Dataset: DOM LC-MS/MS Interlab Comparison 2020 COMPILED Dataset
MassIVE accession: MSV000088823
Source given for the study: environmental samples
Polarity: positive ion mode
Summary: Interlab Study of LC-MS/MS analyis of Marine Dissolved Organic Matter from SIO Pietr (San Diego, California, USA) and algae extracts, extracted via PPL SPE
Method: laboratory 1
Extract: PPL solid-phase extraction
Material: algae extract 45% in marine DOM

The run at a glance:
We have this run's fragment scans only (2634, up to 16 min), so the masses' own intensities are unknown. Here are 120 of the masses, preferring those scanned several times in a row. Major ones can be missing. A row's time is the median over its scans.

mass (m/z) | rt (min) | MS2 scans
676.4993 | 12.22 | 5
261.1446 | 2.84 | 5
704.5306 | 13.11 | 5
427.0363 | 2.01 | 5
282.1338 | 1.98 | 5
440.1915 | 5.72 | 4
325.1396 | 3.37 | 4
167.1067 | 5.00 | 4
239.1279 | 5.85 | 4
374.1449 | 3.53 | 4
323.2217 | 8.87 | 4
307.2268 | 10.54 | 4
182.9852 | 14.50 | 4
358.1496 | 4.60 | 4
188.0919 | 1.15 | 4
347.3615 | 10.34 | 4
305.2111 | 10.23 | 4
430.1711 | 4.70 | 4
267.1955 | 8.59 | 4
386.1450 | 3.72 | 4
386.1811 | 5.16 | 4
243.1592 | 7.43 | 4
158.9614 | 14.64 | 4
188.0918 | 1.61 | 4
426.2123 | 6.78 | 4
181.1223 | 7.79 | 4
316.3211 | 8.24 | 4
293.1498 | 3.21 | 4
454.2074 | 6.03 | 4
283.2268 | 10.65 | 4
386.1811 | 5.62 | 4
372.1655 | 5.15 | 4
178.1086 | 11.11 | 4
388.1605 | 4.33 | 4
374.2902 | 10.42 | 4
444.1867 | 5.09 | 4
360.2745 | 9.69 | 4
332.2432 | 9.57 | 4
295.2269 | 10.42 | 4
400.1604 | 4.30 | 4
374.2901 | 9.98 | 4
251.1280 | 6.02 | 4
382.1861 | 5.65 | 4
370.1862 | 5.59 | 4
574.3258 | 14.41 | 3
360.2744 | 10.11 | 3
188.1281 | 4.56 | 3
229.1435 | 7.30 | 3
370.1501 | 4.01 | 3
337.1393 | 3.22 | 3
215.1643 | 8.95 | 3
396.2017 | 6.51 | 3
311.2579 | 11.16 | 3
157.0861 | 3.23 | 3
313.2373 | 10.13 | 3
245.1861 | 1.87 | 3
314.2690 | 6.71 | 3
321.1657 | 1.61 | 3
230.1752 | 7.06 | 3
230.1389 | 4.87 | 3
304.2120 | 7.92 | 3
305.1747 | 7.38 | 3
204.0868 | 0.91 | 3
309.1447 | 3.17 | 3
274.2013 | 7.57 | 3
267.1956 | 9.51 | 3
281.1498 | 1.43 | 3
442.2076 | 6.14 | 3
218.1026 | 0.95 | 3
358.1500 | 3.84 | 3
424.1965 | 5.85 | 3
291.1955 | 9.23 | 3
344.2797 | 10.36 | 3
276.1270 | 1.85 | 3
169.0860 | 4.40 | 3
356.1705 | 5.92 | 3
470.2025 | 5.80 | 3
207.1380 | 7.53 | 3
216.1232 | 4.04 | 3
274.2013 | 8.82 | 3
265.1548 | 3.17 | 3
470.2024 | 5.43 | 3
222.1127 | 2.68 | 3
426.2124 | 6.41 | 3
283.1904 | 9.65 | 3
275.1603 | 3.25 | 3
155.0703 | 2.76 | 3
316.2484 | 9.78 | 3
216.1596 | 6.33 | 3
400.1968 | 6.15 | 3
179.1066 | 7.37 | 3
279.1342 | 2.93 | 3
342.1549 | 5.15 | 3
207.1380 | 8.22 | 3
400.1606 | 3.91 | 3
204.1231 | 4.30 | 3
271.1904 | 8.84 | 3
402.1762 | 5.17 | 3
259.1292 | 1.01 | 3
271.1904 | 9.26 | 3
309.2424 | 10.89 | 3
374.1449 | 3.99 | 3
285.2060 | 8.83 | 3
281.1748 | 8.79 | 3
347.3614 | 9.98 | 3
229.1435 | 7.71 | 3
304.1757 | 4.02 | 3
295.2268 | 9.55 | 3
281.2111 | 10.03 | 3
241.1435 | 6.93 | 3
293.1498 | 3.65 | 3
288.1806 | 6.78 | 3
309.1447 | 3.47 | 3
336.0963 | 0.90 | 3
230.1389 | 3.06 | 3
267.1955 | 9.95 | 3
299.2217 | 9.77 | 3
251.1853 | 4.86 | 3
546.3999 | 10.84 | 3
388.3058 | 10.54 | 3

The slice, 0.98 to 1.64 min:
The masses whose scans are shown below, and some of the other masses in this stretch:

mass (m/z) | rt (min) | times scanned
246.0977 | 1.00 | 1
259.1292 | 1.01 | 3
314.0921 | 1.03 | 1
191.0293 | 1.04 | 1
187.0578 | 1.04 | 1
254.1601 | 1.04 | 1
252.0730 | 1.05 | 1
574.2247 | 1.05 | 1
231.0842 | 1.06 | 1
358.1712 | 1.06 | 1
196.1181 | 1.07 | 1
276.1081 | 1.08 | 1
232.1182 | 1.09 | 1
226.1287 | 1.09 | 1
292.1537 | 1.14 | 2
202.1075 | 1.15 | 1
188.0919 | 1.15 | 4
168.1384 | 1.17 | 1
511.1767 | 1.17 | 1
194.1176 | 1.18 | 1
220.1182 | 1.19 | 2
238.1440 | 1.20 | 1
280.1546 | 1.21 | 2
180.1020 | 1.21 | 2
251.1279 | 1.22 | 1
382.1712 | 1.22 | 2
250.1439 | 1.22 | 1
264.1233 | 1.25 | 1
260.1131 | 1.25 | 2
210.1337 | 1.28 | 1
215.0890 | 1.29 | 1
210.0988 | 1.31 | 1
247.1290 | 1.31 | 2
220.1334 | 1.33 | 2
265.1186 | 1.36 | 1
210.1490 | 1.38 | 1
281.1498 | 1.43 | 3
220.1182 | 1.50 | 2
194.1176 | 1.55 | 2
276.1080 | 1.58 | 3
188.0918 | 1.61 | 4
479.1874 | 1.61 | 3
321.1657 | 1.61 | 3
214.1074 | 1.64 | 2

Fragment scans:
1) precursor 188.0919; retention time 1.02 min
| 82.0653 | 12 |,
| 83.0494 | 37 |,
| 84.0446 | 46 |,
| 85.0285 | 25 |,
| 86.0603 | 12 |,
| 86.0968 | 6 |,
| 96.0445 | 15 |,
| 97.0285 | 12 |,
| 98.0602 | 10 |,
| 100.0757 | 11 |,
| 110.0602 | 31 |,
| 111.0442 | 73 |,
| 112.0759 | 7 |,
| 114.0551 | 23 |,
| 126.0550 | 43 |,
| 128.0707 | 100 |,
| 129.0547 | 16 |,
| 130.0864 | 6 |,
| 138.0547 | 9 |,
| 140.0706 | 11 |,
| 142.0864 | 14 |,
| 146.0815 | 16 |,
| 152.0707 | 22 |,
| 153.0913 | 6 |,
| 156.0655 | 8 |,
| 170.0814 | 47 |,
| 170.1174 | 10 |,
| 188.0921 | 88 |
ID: Ion formula C8H14NO4+; adduct and structure open. (p = 1.00).
Fragment ions: 82.0653 = C5H8N+ loss of C3H6O4; 83.0494 = C5H7O+ loss of C3H7NO3; 84.0446 = C4H6NO+ loss of C4H8O3; 85.0285 = C4H5O2+ loss of C4H9NO2; 86.0603 = C4H8NO+ loss of C4H6O3; 86.0968 = C5H12N+ loss of C3H2O4; 96.0445 = C5H6NO+ loss of C3H8O3; 97.0285 = C5H5O2+ loss of C3H9NO2; 98.0602 = C5H8NO+ loss of C3H6O3; 100.0757 = C5H10NO+ loss of C3H4O3; 110.0602 = C6H8NO+ loss of C2H6O3; 111.0442 = C6H7O2+ loss of C2H7NO2; 112.0759 = C6H10NO+ loss of C2H4O3; 114.0551 = C5H8NO2+ loss of C3H6O2; 126.0550 = C6H8NO2+ loss of C2H6O2; 128.0707 = C6H10NO2+ loss of C2H4O2; 129.0547 = C6H9O3+ loss of C2H5NO; 130.0864 = C6H12NO2+ loss of C2H2O2; 138.0547 = C7H8NO2+; 140.0706 = C7H10NO2+ loss of CH4O2; 142.0864 = C7H12NO2+ loss of CH2O2; 146.0815 = C6H12NO3+ loss of C2H2O; 152.0707 = C8H10NO2+ loss of 2 H2O; 156.0655 = C7H10NO3+ loss of CH4O; 170.0814 = C8H12NO3+ loss of H2O; 188.0921 = C8H14NO4+ precursor

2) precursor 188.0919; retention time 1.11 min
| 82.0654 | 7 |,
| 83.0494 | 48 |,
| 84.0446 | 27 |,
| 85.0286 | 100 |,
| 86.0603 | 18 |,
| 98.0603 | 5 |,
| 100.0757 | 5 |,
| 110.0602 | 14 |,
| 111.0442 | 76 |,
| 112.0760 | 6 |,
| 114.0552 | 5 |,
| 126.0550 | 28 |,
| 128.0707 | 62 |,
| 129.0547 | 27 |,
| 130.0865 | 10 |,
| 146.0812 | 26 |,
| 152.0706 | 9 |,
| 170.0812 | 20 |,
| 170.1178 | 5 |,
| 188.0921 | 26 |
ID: Ion formula C8H14NO4+; adduct and structure open. (p = 1.00). Likely class: Organooxygen compounds. Possibly formed in the source.
Fragment ions: 82.0654 = C5H8N+ loss of C3H6O4; 83.0494 = C5H7O+ loss of C3H7NO3; 84.0446 = C4H6NO+ loss of C4H8O3; 85.0286 = C4H5O2+ loss of C4H9NO2; 86.0603 = C4H8NO+ loss of C4H6O3; 98.0603 = C5H8NO+ loss of C3H6O3; 100.0757 = C5H10NO+ loss of C3H4O3; 110.0602 = C6H8NO+ loss of C2H6O3; 111.0442 = C6H7O2+ loss of C2H7NO2; 112.0760 = C6H10NO+ loss of C2H4O3; 114.0552 = C5H8NO2+ loss of C3H6O2; 126.0550 = C6H8NO2+ loss of C2H6O2; 128.0707 = C6H10NO2+ loss of C2H4O2; 129.0547 = C6H9O3+ loss of C2H5NO; 130.0865 = C6H12NO2+ loss of C2H2O2; 146.0812 = C6H12NO3+ loss of C2H2O; 152.0706 = C8H10NO2+ loss of 2 H2O; 170.0812 = C8H12NO3+ loss of H2O; 188.0921 = C8H14NO4+ precursor

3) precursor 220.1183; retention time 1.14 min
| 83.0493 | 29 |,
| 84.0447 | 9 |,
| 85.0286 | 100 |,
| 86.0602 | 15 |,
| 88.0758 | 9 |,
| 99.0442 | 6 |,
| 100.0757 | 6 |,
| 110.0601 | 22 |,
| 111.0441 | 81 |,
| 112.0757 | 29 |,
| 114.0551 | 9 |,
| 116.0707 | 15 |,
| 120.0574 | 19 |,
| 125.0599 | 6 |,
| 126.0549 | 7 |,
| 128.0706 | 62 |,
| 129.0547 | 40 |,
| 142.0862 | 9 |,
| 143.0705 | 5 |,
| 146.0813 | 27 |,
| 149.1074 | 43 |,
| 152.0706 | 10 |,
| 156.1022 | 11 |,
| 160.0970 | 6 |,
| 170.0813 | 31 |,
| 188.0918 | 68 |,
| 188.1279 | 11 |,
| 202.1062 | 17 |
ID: Likely formula C9H17NO5 ([M+H]+, ion C9H18NO5+). (p = 0.95). Likely class: Organooxygen compounds.
Fragment ions: 83.0493 = C5H7O+ loss of C4H11NO4; 84.0447 = C4H6NO+ loss of C5H12O4; 85.0286 = C4H5O2+ loss of C5H13NO3; 86.0602 = C4H8NO+ loss of C5H10O4; 88.0758 = C4H10NO+ loss of C5H8O4; 99.0442 = C5H7O2+ loss of C4H11NO3; 100.0757 = C5H10NO+ loss of C4H8O4; 110.0601 = C6H8NO+; 111.0441 = C6H7O2+; 112.0757 = C6H10NO+ loss of C3H8O4; 114.0551 = C5H8NO2+ loss of C4H10O3; 116.0707 = C5H10NO2+ loss of C4H8O3; 120.0574 = C8H8O+•; 125.0599 = C7H9O2+; 126.0549 = C6H8NO2+; 128.0706 = C6H10NO2+ loss of C3H8O3; 129.0547 = C6H9O3+ loss of C3H9NO2; 142.0862 = C7H12NO2+ loss of C2H6O3; 143.0705 = C7H11O3+ loss of C2H7NO2; 146.0813 = C6H12NO3+ loss of C3H6O2; 152.0706 = C8H10NO2+; 156.1022 = C8H14NO2+ loss of CH2O2 + H2O; 160.0970 = C7H14NO3+ loss of C2H4O2; 170.0813 = C8H12NO3+; 188.0918 = C8H14NO4+ loss of CH4O

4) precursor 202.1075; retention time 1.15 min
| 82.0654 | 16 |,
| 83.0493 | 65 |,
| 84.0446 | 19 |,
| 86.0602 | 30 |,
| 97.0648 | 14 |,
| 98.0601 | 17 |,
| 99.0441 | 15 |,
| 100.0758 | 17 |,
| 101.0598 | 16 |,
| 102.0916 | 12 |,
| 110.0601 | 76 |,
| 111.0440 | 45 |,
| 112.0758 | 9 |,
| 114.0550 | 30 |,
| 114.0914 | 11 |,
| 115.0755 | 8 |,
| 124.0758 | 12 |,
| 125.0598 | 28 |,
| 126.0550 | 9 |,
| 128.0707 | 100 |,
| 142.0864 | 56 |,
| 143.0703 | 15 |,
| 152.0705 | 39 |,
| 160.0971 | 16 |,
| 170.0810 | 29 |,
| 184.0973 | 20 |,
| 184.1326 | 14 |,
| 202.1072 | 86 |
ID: Ion formula C9H16NO4+; adduct and structure open. (p = 1.00).
Fragment ions: 82.0654 = C5H8N+ loss of C4H8O4; 83.0493 = C5H7O+ loss of C4H9NO3; 84.0446 = C4H6NO+ loss of C5H10O3; 86.0602 = C4H8NO+ loss of C5H8O3; 97.0648 = C6H9O+ loss of C3H7NO3; 98.0601 = C5H8NO+ loss of C4H8O3; 99.0441 = C5H7O2+ loss of C4H9NO2; 100.0758 = C5H10NO+ loss of C4H6O3; 101.0598 = C5H9O2+ loss of C4H7NO2; 102.0916 = C5H12NO+ loss of C4H4O3; 110.0601 = C6H8NO+ loss of C3H8O3; 111.0440 = C6H7O2+ loss of C3H9NO2; 112.0758 = C6H10NO+ loss of C3H6O3; 114.0550 = C5H8NO2+ loss of C4H8O2; 114.0914 = C6H12NO+ loss of C3H4O3; 115.0755 = C6H11O2+ loss of C3H5NO2; 124.0758 = C7H10NO+ loss of C2H6O3; 125.0598 = C7H9O2+ loss of C2H7NO2; 126.0550 = C6H8NO2+ loss of C3H8O2; 128.0707 = C6H10NO2+ loss of C3H6O2; 142.0864 = C7H12NO2+ loss of C2H4O2; 143.0703 = C7H11O3+ loss of C2H5NO; 152.0705 = C8H10NO2+; 160.0971 = C7H14NO3+ loss of C2H2O; 170.0810 = C8H12NO3+ loss of CH4O; 184.0973 = C9H14NO3+ loss of H2O; 202.1072 = C9H16NO4+ precursor

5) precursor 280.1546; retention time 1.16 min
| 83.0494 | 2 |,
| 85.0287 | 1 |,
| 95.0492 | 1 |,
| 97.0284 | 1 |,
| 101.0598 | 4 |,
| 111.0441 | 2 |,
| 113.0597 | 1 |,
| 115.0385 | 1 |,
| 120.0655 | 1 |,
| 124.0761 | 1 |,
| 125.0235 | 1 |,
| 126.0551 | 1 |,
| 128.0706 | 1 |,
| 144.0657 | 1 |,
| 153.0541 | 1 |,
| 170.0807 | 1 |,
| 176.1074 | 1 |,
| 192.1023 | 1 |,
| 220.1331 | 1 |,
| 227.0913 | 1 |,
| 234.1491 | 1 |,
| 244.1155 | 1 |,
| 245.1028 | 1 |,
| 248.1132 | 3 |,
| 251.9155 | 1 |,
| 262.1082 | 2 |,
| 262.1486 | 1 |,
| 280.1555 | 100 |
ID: Ion formula C15H22NO4+; adduct and structure open. (p = 0.99).
Fragment ions: 83.0494 = C5H7O+ loss of C10H15NO3; 85.0287 = C4H5O2+ loss of C11H17NO2; 95.0492 = C6H7O+ loss of C9H15NO3; 97.0284 = C5H5O2+ loss of C10H17NO2; 101.0598 = C5H9O2+ loss of C10H13NO2; 111.0441 = C6H7O2+ loss of C9H15NO2; 113.0597 = C6H9O2+ loss of C9H13NO2; 115.0385 = C5H7O3+ loss of C10H15NO; 120.0655 = C4H10NO3+ loss of C11H12O; 124.0761 = C7H10NO+ loss of C8H12O3; 125.0235 = C6H5O3+ loss of C9H17NO; 126.0551 = C6H8NO2+ loss of C9H14O2; 128.0706 = C6H10NO2+ loss of C9H12O2; 144.0657 = C6H10NO3+ loss of C9H12O; 153.0541 = C8H9O3+ loss of C7H13NO; 170.0807 = C8H12NO3+ loss of C7H10O; 176.1074 = C11H14NO+ loss of C4H8O3; 192.1023 = C11H14NO2+ loss of C4H8O2; 220.1331 = C13H18NO2+ loss of C2H4O2; 234.1491 = C14H20NO2+ loss of CH2O2; 280.1555 = C15H22NO4+ precursor

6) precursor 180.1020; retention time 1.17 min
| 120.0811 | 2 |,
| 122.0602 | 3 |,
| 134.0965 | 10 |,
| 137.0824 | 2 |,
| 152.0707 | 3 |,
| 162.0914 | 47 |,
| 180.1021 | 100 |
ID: Likely formula C10H13NO2 ([M+H]+, ion C10H14NO2+). (p = 0.91).
Possible structures for C10H13NO2 [M+H]+ (probability): 10% fusaric acid, CCCCc1ccc(C(=O)O)nc1; 4% 3-(5-ethyl-2-pyridinyl)propanoic acid, CCc1ccc(CCC(=O)O)nc1; 86% not listed
Fragment ions: 120.0811 = C8H10N+ loss of C2H4O2; 122.0602 = C7H8NO+ loss of C3H6O; 134.0965 = C9H12N+ loss of CH2O2; 152.0707 = C8H10NO2+ loss of C2H4; 162.0914 = C10H12NO+ loss of H2O; 180.1021 = C10H14NO2+ precursor

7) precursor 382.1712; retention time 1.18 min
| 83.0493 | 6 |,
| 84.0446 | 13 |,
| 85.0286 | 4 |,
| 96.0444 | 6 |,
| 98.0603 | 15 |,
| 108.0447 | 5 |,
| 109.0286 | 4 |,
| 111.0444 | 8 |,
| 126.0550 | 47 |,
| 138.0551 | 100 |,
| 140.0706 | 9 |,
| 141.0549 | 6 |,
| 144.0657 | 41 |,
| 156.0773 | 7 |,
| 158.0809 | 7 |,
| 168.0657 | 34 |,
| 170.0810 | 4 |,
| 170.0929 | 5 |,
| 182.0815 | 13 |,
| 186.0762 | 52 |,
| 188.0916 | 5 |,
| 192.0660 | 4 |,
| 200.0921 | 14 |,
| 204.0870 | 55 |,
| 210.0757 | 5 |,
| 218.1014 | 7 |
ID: Likely formula C15H27NO10 ([M+H]+, ion C15H28NO10+). (p = 0.98).
Fragment ions: 83.0493 = C5H7O+; 84.0446 = C4H6NO+; 85.0286 = C4H5O2+; 96.0444 = C5H6NO+; 98.0603 = C5H8NO+; 108.0447 = C6H6NO+; 109.0286 = C6H5O2+; 111.0444 = C6H7O2+; 126.0550 = C6H8NO2+; 138.0551 = C7H8NO2+; 140.0706 = C7H10NO2+; 141.0549 = C7H9O3+; 144.0657 = C6H10NO3+; 158.0809 = C7H12NO3+; 168.0657 = C8H10NO3+; 170.0810 = C8H12NO3+; 182.0815 = C9H12NO3+; 186.0762 = C8H12NO4+ loss of C7H16O6; 188.0916 = C8H14NO4+ loss of C7H14O6; 192.0660 = C10H10NO3+; 200.0921 = C9H14NO4+ loss of C6H14O6; 204.0870 = C8H14NO5+ loss of C7H14O5; 210.0757 = C10H12NO4+

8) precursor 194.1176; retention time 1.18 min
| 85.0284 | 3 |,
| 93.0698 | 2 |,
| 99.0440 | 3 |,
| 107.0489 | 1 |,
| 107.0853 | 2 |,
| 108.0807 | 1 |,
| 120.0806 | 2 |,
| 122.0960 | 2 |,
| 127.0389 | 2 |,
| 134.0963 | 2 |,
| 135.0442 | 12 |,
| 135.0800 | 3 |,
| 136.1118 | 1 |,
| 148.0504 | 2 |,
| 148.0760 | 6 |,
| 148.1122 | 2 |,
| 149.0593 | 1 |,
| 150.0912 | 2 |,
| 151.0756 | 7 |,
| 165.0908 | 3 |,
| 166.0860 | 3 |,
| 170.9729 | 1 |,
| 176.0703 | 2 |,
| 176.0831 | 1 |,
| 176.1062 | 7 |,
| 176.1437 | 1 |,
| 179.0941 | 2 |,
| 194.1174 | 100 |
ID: Ion formula C11H16NO2+; adduct and structure open. (p = 1.00).
Possible structures for C11H15NO2 [M+H]+ (probability): 12% 3,4-Methylenedioxy-N-methylamphetamine (MDMA), CNC(C)Cc1ccc2c(c1)OCO2; 3% 7-methoxy-2-methyl-3,4-dihydro-1H-isoquinolin-6-ol, COc1cc2c(cc1O)CCN(C)C2; 85% not listed
Fragment ions: 85.0284 = C4H5O2+ loss of C7H11N; 93.0698 = C7H9+ loss of C4H7NO2; 99.0440 = C5H7O2+ loss of C6H9N; 107.0489 = C7H7O+ loss of C4H9NO; 107.0853 = C8H11+ loss of C3H5NO2; 108.0807 = C7H10N+ loss of C4H6O2; 120.0806 = C8H10N+ loss of C3H6O2; 122.0960 = C8H12N+ loss of C3H4O2; 134.0963 = C9H12N+ loss of C2H4O2; 135.0442 = C8H7O2+ loss of C3H9N; 135.0800 = C9H11O+ loss of C2H5NO; 136.1118 = C9H14N+ loss of C2H2O2; 148.0760 = C9H10NO+ loss of C2H6O; 148.1122 = C10H14N+ loss of CH2O2; 149.0593 = C9H9O2+ loss of C2H7N; 150.0912 = C9H12NO+ loss of C2H4O; 151.0756 = C9H11O2+ loss of C2H5N; 165.0908 = C10H13O2+ loss of CH3N; 166.0860 = C9H12NO2+ loss of C2H4; 176.0831 = C11H12O2+•; 176.1062 = C11H14NO+ loss of H2O; 179.0941 = C10H13NO2+•; 194.1174 = C11H16NO2+ precursor

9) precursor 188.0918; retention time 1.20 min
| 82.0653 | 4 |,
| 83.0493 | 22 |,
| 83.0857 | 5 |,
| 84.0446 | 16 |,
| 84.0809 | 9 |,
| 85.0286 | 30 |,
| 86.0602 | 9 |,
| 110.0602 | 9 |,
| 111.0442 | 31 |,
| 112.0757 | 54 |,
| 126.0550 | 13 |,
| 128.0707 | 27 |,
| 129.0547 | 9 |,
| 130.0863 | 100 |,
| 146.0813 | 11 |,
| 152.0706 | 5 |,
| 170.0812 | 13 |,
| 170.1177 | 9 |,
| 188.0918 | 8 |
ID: Ion formula C8H14NO4+; adduct and structure open. Possibly formed in the source. (p = 1.00).
Fragment ions: 82.0653 = C5H8N+ loss of C3H6O4; 83.0493 = C5H7O+ loss of C3H7NO3; 83.0857 = C6H11+ loss of C2H3NO4; 84.0446 = C4H6NO+ loss of C4H8O3; 84.0809 = C5H10N+ loss of C3H4O4; 85.0286 = C4H5O2+ loss of C4H9NO2; 86.0602 = C4H8NO+ loss of C4H6O3; 110.0602 = C6H8NO+ loss of C2H6O3; 111.0442 = C6H7O2+ loss of C2H7NO2; 112.0757 = C6H10NO+ loss of C2H4O3; 126.0550 = C6H8NO2+ loss of C2H6O2; 128.0707 = C6H10NO2+ loss of C2H4O2; 129.0547 = C6H9O3+ loss of C2H5NO; 130.0863 = C6H12NO2+ loss of C2H2O2; 146.0813 = C6H12NO3+ loss of C2H2O; 152.0706 = C8H10NO2+ loss of 2 H2O; 170.0812 = C8H12NO3+ loss of H2O; 188.0918 = C8H14NO4+ precursor

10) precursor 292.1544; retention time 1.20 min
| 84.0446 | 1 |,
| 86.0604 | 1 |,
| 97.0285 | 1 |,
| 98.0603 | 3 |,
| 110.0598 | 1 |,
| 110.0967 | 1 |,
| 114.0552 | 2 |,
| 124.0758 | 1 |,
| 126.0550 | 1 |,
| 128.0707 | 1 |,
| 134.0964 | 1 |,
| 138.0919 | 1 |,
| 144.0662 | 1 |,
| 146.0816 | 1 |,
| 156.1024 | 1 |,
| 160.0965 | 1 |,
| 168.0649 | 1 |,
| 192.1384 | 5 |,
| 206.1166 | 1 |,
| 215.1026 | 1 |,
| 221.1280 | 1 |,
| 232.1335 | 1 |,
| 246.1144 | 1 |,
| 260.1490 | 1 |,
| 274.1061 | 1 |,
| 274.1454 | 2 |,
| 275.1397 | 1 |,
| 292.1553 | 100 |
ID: Ion formula C16H22NO4+; adduct and structure open. (p = 0.97).
Fragment ions: 84.0446 = C4H6NO+; 86.0604 = C4H8NO+; 97.0285 = C5H5O2+ loss of C11H17NO2; 98.0603 = C5H8NO+ loss of C11H14O3; 110.0598 = C6H8NO+ loss of C10H14O3; 110.0967 = C7H12N+ loss of C9H10O4; 114.0552 = C5H8NO2+ loss of C11H14O2; 124.0758 = C7H10NO+ loss of C9H12O3; 126.0550 = C6H8NO2+ loss of C10H14O2; 128.0707 = C6H10NO2+ loss of C10H12O2; 134.0964 = C9H12N+ loss of C7H10O4; 138.0919 = C8H12NO+ loss of C8H10O3; 144.0662 = C6H10NO3+ loss of C10H12O; 146.0816 = C6H12NO3+ loss of C10H10O; 156.1024 = C8H14NO2+ loss of C8H8O2; 160.0965 = C7H14NO3+ loss of C9H8O; 168.0649 = C8H10NO3+ loss of C8H12O; 192.1384 = C12H18NO+ loss of C4H4O3; 232.1335 = C14H18NO2+ loss of C2H4O2; 292.1553 = C16H22NO4+ precursor

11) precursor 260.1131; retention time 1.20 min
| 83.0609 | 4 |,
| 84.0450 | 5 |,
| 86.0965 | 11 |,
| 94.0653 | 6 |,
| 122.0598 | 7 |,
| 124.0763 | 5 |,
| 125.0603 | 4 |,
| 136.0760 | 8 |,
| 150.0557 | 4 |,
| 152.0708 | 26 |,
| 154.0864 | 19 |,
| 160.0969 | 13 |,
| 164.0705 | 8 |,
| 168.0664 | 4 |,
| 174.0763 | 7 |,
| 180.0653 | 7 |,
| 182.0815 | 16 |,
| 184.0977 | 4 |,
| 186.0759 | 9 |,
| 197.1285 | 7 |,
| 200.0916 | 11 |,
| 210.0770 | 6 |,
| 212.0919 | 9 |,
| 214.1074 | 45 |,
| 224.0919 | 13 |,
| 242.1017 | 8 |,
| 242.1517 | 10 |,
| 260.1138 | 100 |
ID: Likely formula C11H17NO6 ([M+H]+, ion C11H18NO6+). (p = 0.94).
Fragment ions: 84.0450 = C4H6NO+ loss of C7H12O5; 86.0965 = C5H12N+ loss of C6H6O6; 94.0653 = C6H8N+ loss of C5H10O6; 122.0598 = C7H8NO+ loss of C4H10O5; 124.0763 = C7H10NO+ loss of C4H8O5; 125.0603 = C7H9O2+ loss of C4H9NO4; 136.0760 = C8H10NO+ loss of C3H8O5; 150.0557 = C8H8NO2+; 152.0708 = C8H10NO2+ loss of C3H8O4; 154.0864 = C8H12NO2+ loss of C3H6O4; 160.0969 = C7H14NO3+ loss of C4H4O3; 164.0705 = C9H10NO2+; 168.0664 = C8H10NO3+ loss of C3H8O3; 174.0763 = C7H12NO4+ loss of C4H6O2; 180.0653 = C9H10NO3+; 182.0815 = C9H12NO3+ loss of C2H6O3; 184.0977 = C9H14NO3+ loss of C2H4O3; 186.0759 = C8H12NO4+ loss of C3H6O2; 200.0916 = C9H14NO4+ loss of C2H4O2; 210.0770 = C10H12NO4+; 212.0919 = C10H14NO4+ loss of CH4O2; 214.1074 = C10H16NO4+ loss of CH2O2; 224.0919 = C11H14NO4+ loss of 2 H2O; 242.1017 = C11H16NO5+ loss of H2O; 260.1138 = C11H18NO6+ precursor

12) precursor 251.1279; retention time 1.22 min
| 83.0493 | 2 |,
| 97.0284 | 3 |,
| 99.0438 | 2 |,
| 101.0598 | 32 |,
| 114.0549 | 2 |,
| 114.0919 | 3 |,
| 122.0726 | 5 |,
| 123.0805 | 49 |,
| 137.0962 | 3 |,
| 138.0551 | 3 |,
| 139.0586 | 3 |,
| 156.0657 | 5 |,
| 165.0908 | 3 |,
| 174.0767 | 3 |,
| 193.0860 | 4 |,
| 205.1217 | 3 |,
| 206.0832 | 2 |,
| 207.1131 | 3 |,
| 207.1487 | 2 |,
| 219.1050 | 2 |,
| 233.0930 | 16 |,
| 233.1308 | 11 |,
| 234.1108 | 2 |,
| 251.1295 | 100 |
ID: Ion formula C14H19O4+; adduct and structure open. (p = 0.99).
Fragment ions: 83.0493 = C5H7O+ loss of C9H12O3; 97.0284 = C5H5O2+ loss of C9H14O2; 99.0438 = C5H7O2+ loss of C9H12O2; 101.0598 = C5H9O2+ loss of C9H10O2; 123.0805 = C8H11O+ loss of C6H8O3; 137.0962 = C9H13O+ loss of C5H6O3; 165.0908 = C10H13O2+ loss of C4H6O2; 193.0860 = C11H13O3+ loss of C3H6O; 205.1217 = C13H17O2+ loss of CH2O2; 251.1295 = C14H19O4+ precursor

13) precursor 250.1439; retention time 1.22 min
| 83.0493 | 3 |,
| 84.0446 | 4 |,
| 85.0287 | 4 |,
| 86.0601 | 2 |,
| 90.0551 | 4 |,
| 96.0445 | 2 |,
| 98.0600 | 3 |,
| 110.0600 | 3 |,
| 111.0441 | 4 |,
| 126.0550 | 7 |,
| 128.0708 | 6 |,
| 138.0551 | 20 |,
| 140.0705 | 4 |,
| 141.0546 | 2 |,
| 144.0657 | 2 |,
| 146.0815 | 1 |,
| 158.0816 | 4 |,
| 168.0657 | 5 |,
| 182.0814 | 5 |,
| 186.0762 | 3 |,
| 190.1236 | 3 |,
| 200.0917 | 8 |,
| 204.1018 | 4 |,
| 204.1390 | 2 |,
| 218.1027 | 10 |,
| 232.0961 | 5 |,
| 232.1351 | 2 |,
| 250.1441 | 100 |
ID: Ion formula C14H20NO3+; adduct and structure open. (p = 1.00).
Fragment ions: 83.0493 = C5H7O+ loss of C9H13NO2; 84.0446 = C4H6NO+ loss of C10H14O2; 85.0287 = C4H5O2+ loss of C10H15NO; 86.0601 = C4H8NO+ loss of C10H12O2; 90.0551 = C3H8NO2+ loss of C11H12O; 96.0445 = C5H6NO+ loss of C9H14O2; 98.0600 = C5H8NO+ loss of C9H12O2; 110.0600 = C6H8NO+ loss of C8H12O2; 111.0441 = C6H7O2+ loss of C8H13NO; 126.0550 = C6H8NO2+ loss of C8H12O; 128.0708 = C6H10NO2+ loss of C8H10O; 138.0551 = C7H8NO2+ loss of C7H12O; 140.0705 = C7H10NO2+ loss of C7H10O; 141.0546 = C7H9O3+ loss of C7H11N; 144.0657 = C6H10NO3+ loss of C8H10; 146.0815 = C6H12NO3+ loss of C8H8; 158.0816 = C7H12NO3+ loss of C7H8; 168.0657 = C8H10NO3+ loss of C6H10; 182.0814 = C9H12NO3+ loss of C5H8; 190.1236 = C12H16NO+ loss of C2H4O2; 204.1018 = C12H14NO2+ loss of C2H6O; 204.1390 = C13H18NO+ loss of CH2O2; 250.1441 = C14H20NO3+ precursor

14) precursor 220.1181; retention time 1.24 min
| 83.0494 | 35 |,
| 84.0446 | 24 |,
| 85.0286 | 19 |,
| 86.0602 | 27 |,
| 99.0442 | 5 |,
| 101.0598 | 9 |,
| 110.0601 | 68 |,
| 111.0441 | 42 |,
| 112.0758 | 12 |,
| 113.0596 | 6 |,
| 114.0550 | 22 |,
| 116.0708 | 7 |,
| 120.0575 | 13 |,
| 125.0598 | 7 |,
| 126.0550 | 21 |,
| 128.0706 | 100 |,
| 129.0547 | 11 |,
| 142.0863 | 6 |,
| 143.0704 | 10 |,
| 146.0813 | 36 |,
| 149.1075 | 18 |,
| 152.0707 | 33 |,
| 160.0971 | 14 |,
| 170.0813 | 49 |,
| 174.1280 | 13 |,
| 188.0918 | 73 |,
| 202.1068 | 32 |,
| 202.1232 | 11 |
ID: Likely formula C9H17NO5 ([M+H]+, ion C9H18NO5+). (p = 0.98).
Fragment ions: 83.0494 = C5H7O+ loss of C4H11NO4; 84.0446 = C4H6NO+ loss of C5H12O4; 85.0286 = C4H5O2+ loss of C5H13NO3; 86.0602 = C4H8NO+ loss of C5H10O4; 99.0442 = C5H7O2+ loss of C4H11NO3; 101.0598 = C5H9O2+ loss of C4H9NO3; 110.0601 = C6H8NO+; 111.0441 = C6H7O2+; 112.0758 = C6H10NO+ loss of C3H8O4; 113.0596 = C6H9O2+ loss of C3H9NO3; 114.0550 = C5H8NO2+ loss of C4H10O3; 116.0708 = C5H10NO2+ loss of C4H8O3; 120.0575 = C8H8O+•; 125.0598 = C7H9O2+; 126.0550 = C6H8NO2+; 128.0706 = C6H10NO2+ loss of C3H8O3; 129.0547 = C6H9O3+ loss of C3H9NO2; 142.0863 = C7H12NO2+ loss of C2H6O3; 143.0704 = C7H11O3+ loss of C2H7NO2; 146.0813 = C6H12NO3+ loss of C3H6O2; 152.0707 = C8H10NO2+; 160.0971 = C7H14NO3+ loss of C2H4O2; 170.0813 = C8H12NO3+; 188.0918 = C8H14NO4+ loss of CH4O; 202.1068 = C9H16NO4+ loss of H2O

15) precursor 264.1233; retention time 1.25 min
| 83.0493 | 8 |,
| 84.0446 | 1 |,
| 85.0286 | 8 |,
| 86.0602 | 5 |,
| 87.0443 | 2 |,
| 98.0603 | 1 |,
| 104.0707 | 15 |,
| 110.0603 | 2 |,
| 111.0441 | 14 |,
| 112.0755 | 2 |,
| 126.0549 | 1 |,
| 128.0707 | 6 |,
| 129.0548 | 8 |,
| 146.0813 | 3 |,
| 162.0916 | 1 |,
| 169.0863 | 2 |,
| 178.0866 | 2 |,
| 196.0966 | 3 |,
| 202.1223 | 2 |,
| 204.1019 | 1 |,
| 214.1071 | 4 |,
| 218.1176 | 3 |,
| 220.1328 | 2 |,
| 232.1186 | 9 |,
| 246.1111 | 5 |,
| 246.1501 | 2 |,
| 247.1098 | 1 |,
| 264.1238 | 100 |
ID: Ion formula C14H18NO4+; adduct and structure open. (p = 1.00).
Fragment ions: 83.0493 = C5H7O+ loss of C9H11NO3; 84.0446 = C4H6NO+ loss of C10H12O3; 85.0286 = C4H5O2+ loss of C10H13NO2; 86.0602 = C4H8NO+ loss of C10H10O3; 87.0443 = C4H7O2+ loss of C10H11NO2; 98.0603 = C5H8NO+ loss of C9H10O3; 104.0707 = C4H10NO2+ loss of C10H8O2; 110.0603 = C6H8NO+ loss of C8H10O3; 111.0441 = C6H7O2+ loss of C8H11NO2; 112.0755 = C6H10NO+ loss of C8H8O3; 126.0549 = C6H8NO2+ loss of C8H10O2; 128.0707 = C6H10NO2+ loss of C8H8O2; 129.0548 = C6H9O3+ loss of C8H9NO; 146.0813 = C6H12NO3+ loss of C8H6O; 162.0916 = C10H12NO+ loss of C4H6O3; 169.0863 = C9H13O3+ loss of C5H5NO; 178.0866 = C10H12NO2+ loss of C4H6O2; 196.0966 = C10H14NO3+ loss of C4H4O; 202.1223 = C13H16NO+ loss of CH2O3; 204.1019 = C12H14NO2+ loss of C2H4O2; 214.1071 = C10H16NO4+ loss of C4H2; 218.1176 = C13H16NO2+ loss of CH2O2; 220.1328 = C13H18NO2+ loss of CO2; 264.1238 = C14H18NO4+ precursor

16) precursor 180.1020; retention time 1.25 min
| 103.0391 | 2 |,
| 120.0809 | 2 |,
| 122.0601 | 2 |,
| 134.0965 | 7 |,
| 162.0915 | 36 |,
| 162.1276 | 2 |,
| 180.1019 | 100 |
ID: Likely formula C10H13NO2 ([M+H]+, ion C10H14NO2+). (p = 0.92).
Possible structures for C10H13NO2 [M+H]+ (probability): 10% fusaric acid, CCCCc1ccc(C(=O)O)nc1; 4% 3-(5-ethyl-2-pyridinyl)propanoic acid, CCc1ccc(CCC(=O)O)nc1; 86% not listed
Fragment ions: 120.0809 = C8H10N+ loss of C2H4O2; 122.0601 = C7H8NO+ loss of C3H6O; 134.0965 = C9H12N+ loss of CH2O2; 162.0915 = C10H12NO+ loss of H2O; 180.1019 = C10H14NO2+ precursor

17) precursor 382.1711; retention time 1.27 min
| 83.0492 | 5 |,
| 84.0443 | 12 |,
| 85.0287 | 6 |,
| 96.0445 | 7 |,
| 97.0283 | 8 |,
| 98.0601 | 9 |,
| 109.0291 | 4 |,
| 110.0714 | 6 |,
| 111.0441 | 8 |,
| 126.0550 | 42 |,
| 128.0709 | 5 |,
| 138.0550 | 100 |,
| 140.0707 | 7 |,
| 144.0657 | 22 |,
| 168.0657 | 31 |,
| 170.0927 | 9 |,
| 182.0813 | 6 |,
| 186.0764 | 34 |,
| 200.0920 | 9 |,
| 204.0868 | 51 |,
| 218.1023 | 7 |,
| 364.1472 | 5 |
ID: Likely formula C15H27NO10 ([M+H]+, ion C15H28NO10+). (p = 0.97).
Fragment ions: 83.0492 = C5H7O+; 84.0443 = C4H6NO+; 85.0287 = C4H5O2+; 96.0445 = C5H6NO+; 97.0283 = C5H5O2+; 98.0601 = C5H8NO+; 109.0291 = C6H5O2+; 111.0441 = C6H7O2+; 126.0550 = C6H8NO2+; 128.0709 = C6H10NO2+; 138.0550 = C7H8NO2+; 140.0707 = C7H10NO2+; 144.0657 = C6H10NO3+; 168.0657 = C8H10NO3+; 182.0813 = C9H12NO3+; 186.0764 = C8H12NO4+ loss of C7H16O6; 200.0920 = C9H14NO4+ loss of C6H14O6; 204.0868 = C8H14NO5+ loss of C7H14O5; 218.1023 = C9H16NO5+ loss of C6H12O5

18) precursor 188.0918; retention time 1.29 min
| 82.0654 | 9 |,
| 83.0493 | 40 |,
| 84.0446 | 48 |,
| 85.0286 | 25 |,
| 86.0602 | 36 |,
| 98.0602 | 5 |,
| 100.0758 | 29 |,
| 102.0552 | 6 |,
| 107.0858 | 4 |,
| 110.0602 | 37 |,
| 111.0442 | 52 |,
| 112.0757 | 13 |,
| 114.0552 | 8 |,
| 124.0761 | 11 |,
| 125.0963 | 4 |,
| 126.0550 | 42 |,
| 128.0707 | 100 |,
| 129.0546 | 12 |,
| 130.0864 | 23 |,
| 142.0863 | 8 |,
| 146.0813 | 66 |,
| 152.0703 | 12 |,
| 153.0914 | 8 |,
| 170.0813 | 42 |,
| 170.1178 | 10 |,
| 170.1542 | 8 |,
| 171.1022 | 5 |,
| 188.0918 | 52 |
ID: Ion formula C8H14NO4+; adduct and structure open. (p = 1.00).
Fragment ions: 82.0654 = C5H8N+ loss of C3H6O4; 83.0493 = C5H7O+ loss of C3H7NO3; 84.0446 = C4H6NO+ loss of C4H8O3; 85.0286 = C4H5O2+ loss of C4H9NO2; 86.0602 = C4H8NO+ loss of C4H6O3; 98.0602 = C5H8NO+ loss of C3H6O3; 100.0758 = C5H10NO+ loss of C3H4O3; 102.0552 = C4H8NO2+ loss of C4H6O2; 110.0602 = C6H8NO+ loss of C2H6O3; 111.0442 = C6H7O2+ loss of C2H7NO2; 112.0757 = C6H10NO+ loss of C2H4O3; 114.0552 = C5H8NO2+ loss of C3H6O2; 124.0761 = C7H10NO+ loss of CH2O2 + H2O; 126.0550 = C6H8NO2+ loss of C2H6O2; 128.0707 = C6H10NO2+ loss of C2H4O2; 129.0546 = C6H9O3+ loss of C2H5NO; 130.0864 = C6H12NO2+ loss of C2H2O2; 142.0863 = C7H12NO2+ loss of CH2O2; 146.0813 = C6H12NO3+ loss of C2H2O; 152.0703 = C8H10NO2+ loss of 2 H2O; 170.0813 = C8H12NO3+ loss of H2O; 188.0918 = C8H14NO4+ precursor

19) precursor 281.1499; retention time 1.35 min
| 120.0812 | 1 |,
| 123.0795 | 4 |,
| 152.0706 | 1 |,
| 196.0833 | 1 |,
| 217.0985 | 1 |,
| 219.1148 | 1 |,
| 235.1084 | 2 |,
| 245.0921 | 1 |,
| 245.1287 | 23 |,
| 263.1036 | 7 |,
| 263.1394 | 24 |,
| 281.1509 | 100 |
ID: Ion formula C14H21N2O4+; adduct and structure open. (p = 1.00).
Fragment ions: 120.0812 = C8H10N+ loss of C6H11NO4; 152.0706 = C8H10NO2+ loss of C6H11NO2; 235.1084 = C12H15N2O3+ loss of C2H6O; 245.1287 = C14H17N2O2+ loss of 2 H2O; 263.1394 = C14H19N2O3+ loss of H2O; 281.1509 = C14H21N2O4+ precursor

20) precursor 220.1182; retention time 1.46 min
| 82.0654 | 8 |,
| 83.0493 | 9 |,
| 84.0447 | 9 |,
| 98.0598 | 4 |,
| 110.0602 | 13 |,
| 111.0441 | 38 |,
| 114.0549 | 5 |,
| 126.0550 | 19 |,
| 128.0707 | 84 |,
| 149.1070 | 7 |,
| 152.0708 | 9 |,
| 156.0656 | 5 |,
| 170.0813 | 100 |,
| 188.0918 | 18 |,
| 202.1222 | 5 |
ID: Likely formula C9H17NO5 ([M+H]+, ion C9H18NO5+). (p = 0.98).
Fragment ions: 82.0654 = C5H8N+ loss of C4H10O5; 83.0493 = C5H7O+ loss of C4H11NO4; 84.0447 = C4H6NO+ loss of C5H12O4; 98.0598 = C5H8NO+ loss of C4H10O4; 110.0602 = C6H8NO+; 111.0441 = C6H7O2+; 114.0549 = C5H8NO2+ loss of C4H10O3; 126.0550 = C6H8NO2+; 128.0707 = C6H10NO2+ loss of C3H8O3; 152.0708 = C8H10NO2+; 156.0656 = C7H10NO3+; 170.0813 = C8H12NO3+; 188.0918 = C8H14NO4+ loss of CH4O

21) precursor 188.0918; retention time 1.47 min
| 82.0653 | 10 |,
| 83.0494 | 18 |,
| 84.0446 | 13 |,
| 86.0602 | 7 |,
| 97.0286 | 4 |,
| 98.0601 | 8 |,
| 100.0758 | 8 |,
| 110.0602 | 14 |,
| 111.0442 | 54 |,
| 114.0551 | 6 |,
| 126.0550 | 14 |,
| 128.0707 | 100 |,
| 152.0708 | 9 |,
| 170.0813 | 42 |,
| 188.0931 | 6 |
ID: Ion formula C8H14NO4+; adduct and structure open. Possibly formed in the source. (p = 1.00).
Fragment ions: 82.0653 = C5H8N+ loss of C3H6O4; 83.0494 = C5H7O+ loss of C3H7NO3; 84.0446 = C4H6NO+ loss of C4H8O3; 86.0602 = C4H8NO+ loss of C4H6O3; 97.0286 = C5H5O2+ loss of C3H9NO2; 98.0601 = C5H8NO+ loss of C3H6O3; 100.0758 = C5H10NO+ loss of C3H4O3; 110.0602 = C6H8NO+ loss of C2H6O3; 111.0442 = C6H7O2+ loss of C2H7NO2; 114.0551 = C5H8NO2+ loss of C3H6O2; 126.0550 = C6H8NO2+ loss of C2H6O2; 128.0707 = C6H10NO2+ loss of C2H4O2; 152.0708 = C8H10NO2+ loss of 2 H2O; 170.0813 = C8H12NO3+ loss of H2O; 188.0931 = C8H14NO4+ precursor

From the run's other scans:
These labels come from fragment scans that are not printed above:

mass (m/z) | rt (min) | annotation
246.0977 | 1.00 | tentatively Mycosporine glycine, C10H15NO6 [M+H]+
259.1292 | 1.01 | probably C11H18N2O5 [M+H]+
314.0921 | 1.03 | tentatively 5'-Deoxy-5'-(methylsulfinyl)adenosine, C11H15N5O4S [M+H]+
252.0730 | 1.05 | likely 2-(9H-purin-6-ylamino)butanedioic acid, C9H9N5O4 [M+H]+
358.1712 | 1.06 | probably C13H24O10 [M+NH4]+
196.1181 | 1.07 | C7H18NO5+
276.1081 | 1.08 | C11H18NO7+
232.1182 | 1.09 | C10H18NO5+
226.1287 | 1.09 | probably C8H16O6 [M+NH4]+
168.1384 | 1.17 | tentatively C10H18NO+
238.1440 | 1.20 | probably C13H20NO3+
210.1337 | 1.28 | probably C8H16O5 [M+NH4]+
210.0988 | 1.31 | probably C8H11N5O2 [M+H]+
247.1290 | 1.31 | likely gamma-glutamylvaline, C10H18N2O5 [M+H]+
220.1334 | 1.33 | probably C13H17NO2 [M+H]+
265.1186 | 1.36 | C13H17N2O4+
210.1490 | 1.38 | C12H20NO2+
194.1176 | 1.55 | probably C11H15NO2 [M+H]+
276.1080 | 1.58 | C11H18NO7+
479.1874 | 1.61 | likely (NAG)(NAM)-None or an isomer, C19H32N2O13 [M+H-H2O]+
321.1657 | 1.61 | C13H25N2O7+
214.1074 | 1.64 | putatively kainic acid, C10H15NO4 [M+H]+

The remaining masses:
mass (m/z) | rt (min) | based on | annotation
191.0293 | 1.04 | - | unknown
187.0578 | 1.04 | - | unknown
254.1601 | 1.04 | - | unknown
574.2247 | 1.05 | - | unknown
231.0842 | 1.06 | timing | probably [M+Na]+ of the molecule that gives 226.1287 (C8H16O6)
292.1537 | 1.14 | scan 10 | C16H22NO4+
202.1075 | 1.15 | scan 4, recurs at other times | C9H16NO4+ (perhaps background, or a peak's tail)
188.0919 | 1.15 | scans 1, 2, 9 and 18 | C8H14NO4+
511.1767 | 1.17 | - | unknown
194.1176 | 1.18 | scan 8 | C11H16NO2+
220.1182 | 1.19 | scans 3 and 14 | probably C9H17NO5 [M+H]+
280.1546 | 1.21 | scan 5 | C15H22NO4+
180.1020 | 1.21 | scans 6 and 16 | probably C10H13NO2 [M+H]+
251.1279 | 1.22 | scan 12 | C14H19O4+
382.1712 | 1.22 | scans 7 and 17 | probably C15H27NO10 [M+H]+
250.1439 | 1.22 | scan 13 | C14H20NO3+
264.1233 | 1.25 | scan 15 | C14H18NO4+
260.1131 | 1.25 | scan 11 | probably C11H17NO6 [M+H]+
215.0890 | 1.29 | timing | probably [M+Na]+ of the molecule that gives 210.1337 (C8H16O5)
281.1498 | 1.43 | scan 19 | C14H21N2O4+
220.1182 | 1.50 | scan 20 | probably C9H17NO5 [M+H]+
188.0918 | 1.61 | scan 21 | C8H14NO4+

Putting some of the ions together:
- At 1.09 min, 2 masses probably come from one molecule, C8H16O6: 226.1287 [M+NH4]+ and 231.0842 [M+Na]+.
- At 1.28 min, 2 masses probably come from one molecule, C8H16O5: 210.1337 [M+NH4]+ and 215.0890 [M+Na]+.